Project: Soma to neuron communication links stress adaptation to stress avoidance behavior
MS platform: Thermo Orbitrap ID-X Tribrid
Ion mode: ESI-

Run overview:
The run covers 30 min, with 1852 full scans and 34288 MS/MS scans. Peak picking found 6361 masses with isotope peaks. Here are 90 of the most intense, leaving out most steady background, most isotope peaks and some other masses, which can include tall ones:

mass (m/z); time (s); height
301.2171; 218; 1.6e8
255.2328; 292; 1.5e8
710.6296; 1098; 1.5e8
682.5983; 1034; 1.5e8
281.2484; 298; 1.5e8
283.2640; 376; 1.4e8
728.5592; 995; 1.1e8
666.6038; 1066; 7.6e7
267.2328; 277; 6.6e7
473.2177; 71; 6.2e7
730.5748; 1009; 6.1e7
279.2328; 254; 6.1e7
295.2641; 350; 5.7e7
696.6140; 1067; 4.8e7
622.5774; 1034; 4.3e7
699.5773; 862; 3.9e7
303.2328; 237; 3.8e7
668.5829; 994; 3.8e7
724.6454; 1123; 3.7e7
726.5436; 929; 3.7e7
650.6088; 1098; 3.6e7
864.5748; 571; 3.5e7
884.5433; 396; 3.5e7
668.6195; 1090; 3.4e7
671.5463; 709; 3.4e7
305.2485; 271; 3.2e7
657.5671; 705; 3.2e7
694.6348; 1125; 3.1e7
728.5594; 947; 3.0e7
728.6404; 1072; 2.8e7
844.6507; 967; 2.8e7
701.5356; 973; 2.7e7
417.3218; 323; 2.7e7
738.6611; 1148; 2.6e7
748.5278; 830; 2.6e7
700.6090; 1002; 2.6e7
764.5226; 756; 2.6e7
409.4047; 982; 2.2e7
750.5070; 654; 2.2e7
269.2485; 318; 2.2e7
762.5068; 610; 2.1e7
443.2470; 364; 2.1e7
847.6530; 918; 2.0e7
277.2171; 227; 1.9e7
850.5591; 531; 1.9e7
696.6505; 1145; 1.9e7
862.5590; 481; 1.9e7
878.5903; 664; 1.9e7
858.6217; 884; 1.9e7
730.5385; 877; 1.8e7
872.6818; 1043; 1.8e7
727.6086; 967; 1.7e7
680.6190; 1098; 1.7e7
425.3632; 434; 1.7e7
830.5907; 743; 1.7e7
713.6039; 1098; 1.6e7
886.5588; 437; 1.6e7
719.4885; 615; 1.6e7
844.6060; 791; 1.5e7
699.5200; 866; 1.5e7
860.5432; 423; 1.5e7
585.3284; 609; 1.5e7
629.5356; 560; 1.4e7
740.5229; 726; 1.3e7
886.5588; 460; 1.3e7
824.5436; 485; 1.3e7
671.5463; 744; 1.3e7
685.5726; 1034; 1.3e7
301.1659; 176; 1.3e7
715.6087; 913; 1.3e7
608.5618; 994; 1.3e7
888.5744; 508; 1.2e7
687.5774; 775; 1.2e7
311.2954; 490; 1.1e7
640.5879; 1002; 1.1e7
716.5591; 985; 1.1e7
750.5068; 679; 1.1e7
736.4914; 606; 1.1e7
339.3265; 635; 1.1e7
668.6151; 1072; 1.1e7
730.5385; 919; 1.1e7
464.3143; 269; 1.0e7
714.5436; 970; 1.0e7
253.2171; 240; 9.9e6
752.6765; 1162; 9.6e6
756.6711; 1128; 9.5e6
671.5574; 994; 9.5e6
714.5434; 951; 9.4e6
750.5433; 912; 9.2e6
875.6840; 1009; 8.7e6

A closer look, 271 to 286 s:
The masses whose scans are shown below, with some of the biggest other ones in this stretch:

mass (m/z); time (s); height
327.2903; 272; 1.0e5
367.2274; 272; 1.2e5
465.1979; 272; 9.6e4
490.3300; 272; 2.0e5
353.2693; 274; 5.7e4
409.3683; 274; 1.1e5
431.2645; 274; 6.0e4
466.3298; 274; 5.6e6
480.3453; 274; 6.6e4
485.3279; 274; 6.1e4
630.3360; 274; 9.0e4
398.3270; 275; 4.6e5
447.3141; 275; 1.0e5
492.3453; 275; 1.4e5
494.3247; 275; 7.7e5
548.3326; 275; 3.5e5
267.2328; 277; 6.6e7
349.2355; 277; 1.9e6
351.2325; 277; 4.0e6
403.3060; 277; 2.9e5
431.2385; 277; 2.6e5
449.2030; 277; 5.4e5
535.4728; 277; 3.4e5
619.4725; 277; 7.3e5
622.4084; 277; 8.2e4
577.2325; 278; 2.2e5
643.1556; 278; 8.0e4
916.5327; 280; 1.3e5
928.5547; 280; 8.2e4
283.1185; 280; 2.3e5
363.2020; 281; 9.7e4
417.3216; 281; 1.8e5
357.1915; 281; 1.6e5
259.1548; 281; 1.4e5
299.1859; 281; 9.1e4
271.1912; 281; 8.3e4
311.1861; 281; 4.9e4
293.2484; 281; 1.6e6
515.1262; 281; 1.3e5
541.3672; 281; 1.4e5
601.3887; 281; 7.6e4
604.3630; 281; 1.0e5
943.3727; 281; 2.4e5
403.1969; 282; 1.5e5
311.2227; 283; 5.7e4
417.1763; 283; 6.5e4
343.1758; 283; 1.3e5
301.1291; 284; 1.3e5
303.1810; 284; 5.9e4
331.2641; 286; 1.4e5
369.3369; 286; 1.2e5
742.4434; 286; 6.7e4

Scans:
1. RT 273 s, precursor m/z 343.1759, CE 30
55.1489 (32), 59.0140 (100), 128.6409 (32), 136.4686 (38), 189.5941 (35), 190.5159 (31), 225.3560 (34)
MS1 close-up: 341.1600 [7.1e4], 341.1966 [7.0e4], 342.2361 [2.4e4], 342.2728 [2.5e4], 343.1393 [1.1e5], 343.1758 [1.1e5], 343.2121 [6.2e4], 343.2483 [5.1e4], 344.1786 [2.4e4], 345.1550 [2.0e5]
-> The ion is C17H27O7-. A better scan would help confirm this. Much of the strong signal is not assigned to this ion. The spectrum may be mixed.

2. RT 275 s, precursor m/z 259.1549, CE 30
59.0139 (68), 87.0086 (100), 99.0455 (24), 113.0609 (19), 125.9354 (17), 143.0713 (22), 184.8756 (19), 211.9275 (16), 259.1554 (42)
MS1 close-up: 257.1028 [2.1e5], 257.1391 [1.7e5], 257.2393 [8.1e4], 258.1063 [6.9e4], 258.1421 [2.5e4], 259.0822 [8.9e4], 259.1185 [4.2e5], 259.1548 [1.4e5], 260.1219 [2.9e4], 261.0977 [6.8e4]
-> The ion is C13H23O5-.
Peaks:
  59.0139 = C2H3O2-
  87.0086 = C3H3O3-
  99.0455 = C5H7O2-
  113.0609 = C6H9O2-
  143.0713 = C7H11O3-
  259.1554 = precursor

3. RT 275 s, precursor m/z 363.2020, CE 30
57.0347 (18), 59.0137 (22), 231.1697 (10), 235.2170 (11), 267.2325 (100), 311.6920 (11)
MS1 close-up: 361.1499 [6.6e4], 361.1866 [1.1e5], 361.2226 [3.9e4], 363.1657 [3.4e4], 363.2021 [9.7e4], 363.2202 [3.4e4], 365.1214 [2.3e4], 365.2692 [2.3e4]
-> Tentative composition C17H31O8-. A better scan would help confirm this. Much of the strong signal is not assigned to this ion.

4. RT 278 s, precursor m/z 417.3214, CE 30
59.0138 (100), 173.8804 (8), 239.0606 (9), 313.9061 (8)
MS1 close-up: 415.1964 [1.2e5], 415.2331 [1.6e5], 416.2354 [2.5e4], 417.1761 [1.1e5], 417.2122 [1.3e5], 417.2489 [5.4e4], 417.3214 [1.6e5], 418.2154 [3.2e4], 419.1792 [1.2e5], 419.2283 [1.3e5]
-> The ion is C23H45O6-.
Peaks:
  59.0138 = C2H3O2-

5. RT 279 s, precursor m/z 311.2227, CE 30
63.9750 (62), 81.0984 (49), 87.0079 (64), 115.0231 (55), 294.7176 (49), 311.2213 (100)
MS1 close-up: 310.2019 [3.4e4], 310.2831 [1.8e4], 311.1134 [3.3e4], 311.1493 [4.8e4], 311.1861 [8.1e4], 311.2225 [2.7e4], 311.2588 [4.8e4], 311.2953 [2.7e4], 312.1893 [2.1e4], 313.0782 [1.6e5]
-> Tentative composition C18H31O4-. A better scan would help confirm this. The spectrum may be mixed.

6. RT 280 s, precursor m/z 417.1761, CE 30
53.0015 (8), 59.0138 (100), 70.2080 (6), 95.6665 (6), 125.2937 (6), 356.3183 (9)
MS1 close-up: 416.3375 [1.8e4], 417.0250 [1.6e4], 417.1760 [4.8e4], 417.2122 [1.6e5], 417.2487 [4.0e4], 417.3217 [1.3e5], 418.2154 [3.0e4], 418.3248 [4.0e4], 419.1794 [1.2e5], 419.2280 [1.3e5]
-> Tentative composition C19H29O10-. The spectrum may be mixed.
Peaks:
  59.0138 = C2H3O2-

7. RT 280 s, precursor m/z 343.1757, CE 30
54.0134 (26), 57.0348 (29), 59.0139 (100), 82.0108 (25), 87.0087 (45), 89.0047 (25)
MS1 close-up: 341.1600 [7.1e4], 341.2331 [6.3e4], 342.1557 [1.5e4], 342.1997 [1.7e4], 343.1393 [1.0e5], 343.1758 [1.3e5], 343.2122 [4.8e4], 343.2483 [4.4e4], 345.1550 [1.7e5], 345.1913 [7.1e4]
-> The ion is C17H27O7-.
Peaks:
  57.0348 = C3H5O-
  59.0139 = C2H3O2-
  87.0087 = C3H3O3-

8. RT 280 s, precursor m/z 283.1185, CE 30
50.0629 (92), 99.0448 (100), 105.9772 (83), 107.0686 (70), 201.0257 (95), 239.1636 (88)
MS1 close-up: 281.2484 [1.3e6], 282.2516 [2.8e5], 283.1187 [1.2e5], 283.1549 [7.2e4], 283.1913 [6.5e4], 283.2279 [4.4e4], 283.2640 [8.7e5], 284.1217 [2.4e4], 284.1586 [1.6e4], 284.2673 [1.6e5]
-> Tentative composition C14H19O6-. A better scan would help confirm this. The spectrum may be mixed.

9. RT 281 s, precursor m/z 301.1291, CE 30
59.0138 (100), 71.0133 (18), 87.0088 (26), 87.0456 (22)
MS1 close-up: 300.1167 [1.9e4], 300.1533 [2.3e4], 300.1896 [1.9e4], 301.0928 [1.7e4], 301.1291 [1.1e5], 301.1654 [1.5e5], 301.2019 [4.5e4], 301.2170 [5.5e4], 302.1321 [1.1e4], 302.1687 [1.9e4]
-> The ion is C14H21O7-.
Peaks:
  59.0138 = C2H3O2-
  71.0133 = C3H3O2-
  87.0088 = C3H3O3-
  87.0456 = C4H7O2-

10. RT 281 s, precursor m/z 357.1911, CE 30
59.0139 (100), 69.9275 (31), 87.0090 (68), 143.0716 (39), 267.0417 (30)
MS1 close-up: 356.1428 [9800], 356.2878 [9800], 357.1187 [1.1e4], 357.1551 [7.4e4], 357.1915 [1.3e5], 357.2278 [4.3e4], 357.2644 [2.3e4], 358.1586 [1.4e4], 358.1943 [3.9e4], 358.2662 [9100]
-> Tentative composition C18H29O7-. The spectrum may be mixed.
Peaks:
  59.0139 = C2H3O2-
  87.0090 = C3H3O3-
  143.0716 = C7H11O3-

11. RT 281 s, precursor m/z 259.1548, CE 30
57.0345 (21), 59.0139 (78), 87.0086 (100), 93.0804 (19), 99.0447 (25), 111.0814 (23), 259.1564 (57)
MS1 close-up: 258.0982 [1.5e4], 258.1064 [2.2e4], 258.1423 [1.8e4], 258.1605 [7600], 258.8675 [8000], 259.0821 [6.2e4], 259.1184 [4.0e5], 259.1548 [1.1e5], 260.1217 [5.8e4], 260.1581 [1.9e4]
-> The ion is C13H23O5-.
Peaks:
  57.0345 = C3H5O-
  59.0139 = C2H3O2-
  87.0086 = C3H3O3-
  99.0447 = C5H7O2-
  111.0814 = C7H11O-
  259.1564 = precursor

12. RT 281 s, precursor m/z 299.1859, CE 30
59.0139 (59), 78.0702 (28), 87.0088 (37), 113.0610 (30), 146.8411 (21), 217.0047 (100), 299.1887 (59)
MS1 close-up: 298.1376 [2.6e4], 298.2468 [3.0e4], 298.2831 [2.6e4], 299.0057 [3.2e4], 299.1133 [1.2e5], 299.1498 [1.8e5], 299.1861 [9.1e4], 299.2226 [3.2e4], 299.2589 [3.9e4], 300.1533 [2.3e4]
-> Unknown. The spectrum may be mixed.

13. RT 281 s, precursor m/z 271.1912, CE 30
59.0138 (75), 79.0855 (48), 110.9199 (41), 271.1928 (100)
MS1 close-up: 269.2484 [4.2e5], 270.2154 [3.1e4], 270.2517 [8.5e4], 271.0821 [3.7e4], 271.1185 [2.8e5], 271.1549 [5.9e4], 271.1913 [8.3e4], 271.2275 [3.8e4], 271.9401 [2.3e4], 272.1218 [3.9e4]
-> Tentative composition C15H27O4-. The spectrum may be mixed.

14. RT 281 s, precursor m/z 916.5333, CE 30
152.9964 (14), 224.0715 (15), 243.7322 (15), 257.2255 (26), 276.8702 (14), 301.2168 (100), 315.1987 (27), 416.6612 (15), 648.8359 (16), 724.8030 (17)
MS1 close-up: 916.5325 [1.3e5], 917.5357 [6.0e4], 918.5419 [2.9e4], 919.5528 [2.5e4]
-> Tentative composition C48H80NNaO12P-. This ion alone may not settle the call.
Peaks:
  224.0715 = C14H10NO2-
  301.2168 = C20H29O2-
  315.1987 = C23H25N-•

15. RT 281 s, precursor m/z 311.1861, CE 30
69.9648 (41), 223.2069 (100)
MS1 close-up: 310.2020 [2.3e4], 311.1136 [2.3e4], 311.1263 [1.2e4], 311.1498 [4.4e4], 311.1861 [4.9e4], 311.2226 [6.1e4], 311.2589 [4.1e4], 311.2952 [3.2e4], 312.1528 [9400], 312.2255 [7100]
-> The ion is C17H27O5-. A better scan would help confirm this. The spectrum may be mixed.
Peaks:
  223.2069 = C15H27O- (loss of C2O4)

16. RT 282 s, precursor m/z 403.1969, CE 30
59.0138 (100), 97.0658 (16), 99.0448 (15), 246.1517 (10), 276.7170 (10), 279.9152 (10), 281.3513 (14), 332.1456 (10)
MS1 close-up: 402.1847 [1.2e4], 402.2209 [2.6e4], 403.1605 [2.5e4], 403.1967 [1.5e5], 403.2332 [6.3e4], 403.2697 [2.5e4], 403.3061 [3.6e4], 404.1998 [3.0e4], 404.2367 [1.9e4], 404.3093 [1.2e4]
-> The ion is C19H31O9-.
Peaks:
  59.0138 = C2H3O2-
  97.0658 = C6H9O-
  99.0448 = C5H7O2-

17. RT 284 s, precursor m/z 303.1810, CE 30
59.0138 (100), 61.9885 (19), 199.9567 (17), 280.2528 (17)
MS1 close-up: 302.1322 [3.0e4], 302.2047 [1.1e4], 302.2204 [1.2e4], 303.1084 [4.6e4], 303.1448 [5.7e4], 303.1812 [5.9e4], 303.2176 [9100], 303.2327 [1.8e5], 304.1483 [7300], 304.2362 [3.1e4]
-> Tentative composition C15H27O6-. The spectrum may be mixed.
Peaks:
  59.0138 = C2H3O2-

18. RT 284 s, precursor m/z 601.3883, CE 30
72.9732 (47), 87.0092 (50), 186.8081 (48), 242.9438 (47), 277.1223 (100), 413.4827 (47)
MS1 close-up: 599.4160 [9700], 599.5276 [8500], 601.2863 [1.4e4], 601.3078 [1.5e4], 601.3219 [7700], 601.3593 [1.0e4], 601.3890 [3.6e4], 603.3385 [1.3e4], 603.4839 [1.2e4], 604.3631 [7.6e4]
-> Tentative composition C31H57N2O7S-. This ion alone may not settle the call. Much of the strong signal is not assigned to this ion. The spectrum may be mixed.

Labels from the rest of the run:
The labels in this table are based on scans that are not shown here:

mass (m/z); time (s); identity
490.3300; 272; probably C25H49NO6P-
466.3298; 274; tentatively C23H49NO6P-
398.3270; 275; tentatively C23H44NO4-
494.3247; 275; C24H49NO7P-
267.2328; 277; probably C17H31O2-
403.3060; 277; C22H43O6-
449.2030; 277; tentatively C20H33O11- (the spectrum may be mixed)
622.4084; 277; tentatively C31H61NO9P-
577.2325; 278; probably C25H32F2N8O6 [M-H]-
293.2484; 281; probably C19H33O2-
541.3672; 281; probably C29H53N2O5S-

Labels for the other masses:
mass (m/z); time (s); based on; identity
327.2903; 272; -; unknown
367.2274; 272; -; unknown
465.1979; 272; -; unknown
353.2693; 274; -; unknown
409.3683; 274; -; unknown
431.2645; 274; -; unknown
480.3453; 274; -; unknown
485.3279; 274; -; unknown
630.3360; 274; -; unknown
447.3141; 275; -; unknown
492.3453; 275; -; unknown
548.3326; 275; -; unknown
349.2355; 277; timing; probably [M-H+CH3COONa]- of the molecule that gives 267.2328 (C17H32O2)
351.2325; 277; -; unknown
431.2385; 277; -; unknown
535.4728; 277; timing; probably [2M-H]- of the molecule that gives 267.2328 (C17H32O2)
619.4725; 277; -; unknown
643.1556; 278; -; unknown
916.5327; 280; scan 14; tentatively C48H80NNaO12P-
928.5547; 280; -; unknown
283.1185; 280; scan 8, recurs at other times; tentatively C14H19O6- (the spectrum may be mixed) (perhaps background, or a peak's tail)
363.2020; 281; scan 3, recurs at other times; tentatively C17H31O8- (the spectrum may be mixed) (perhaps background, or a peak's tail)
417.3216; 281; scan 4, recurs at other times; C23H45O6- (perhaps background, or a peak's tail)
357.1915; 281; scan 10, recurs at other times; tentatively C18H29O7- (the spectrum may be mixed) (perhaps background, or a peak's tail)
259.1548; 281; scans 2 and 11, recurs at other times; C13H23O5- (perhaps background, or a peak's tail)
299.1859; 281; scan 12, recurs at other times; unknown (perhaps background, or a peak's tail)
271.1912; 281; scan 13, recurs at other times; tentatively C15H27O4- (the spectrum may be mixed) (perhaps background, or a peak's tail)
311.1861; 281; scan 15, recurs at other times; probably C17H27O5- (the spectrum may be mixed) (perhaps background, or a peak's tail)
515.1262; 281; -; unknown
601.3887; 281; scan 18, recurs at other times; tentatively C31H57N2O7S- (the spectrum may be mixed) (perhaps background, or a peak's tail)
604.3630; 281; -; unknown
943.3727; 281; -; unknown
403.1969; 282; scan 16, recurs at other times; C19H31O9- (perhaps background, or a peak's tail)
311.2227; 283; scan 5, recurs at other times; tentatively C18H31O4- (the spectrum may be mixed) (perhaps background, or a peak's tail)
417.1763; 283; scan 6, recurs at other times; tentatively C19H29O10- (the spectrum may be mixed) (perhaps background, or a peak's tail)
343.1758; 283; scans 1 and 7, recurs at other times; probably C17H27O7- (the spectrum may be mixed) (perhaps background, or a peak's tail)
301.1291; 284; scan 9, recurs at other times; C14H21O7- (perhaps background, or a peak's tail)
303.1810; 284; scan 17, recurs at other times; tentatively C15H27O6- (the spectrum may be mixed) (perhaps background, or a peak's tail)
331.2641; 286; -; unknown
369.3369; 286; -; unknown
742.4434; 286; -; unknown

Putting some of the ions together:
- At 277 s, 3 masses probably come from one molecule, C17H32O2: 267.2328 [M-H]-, 349.2355 [M-H+CH3COONa]- and 535.4728 [2M-H]-.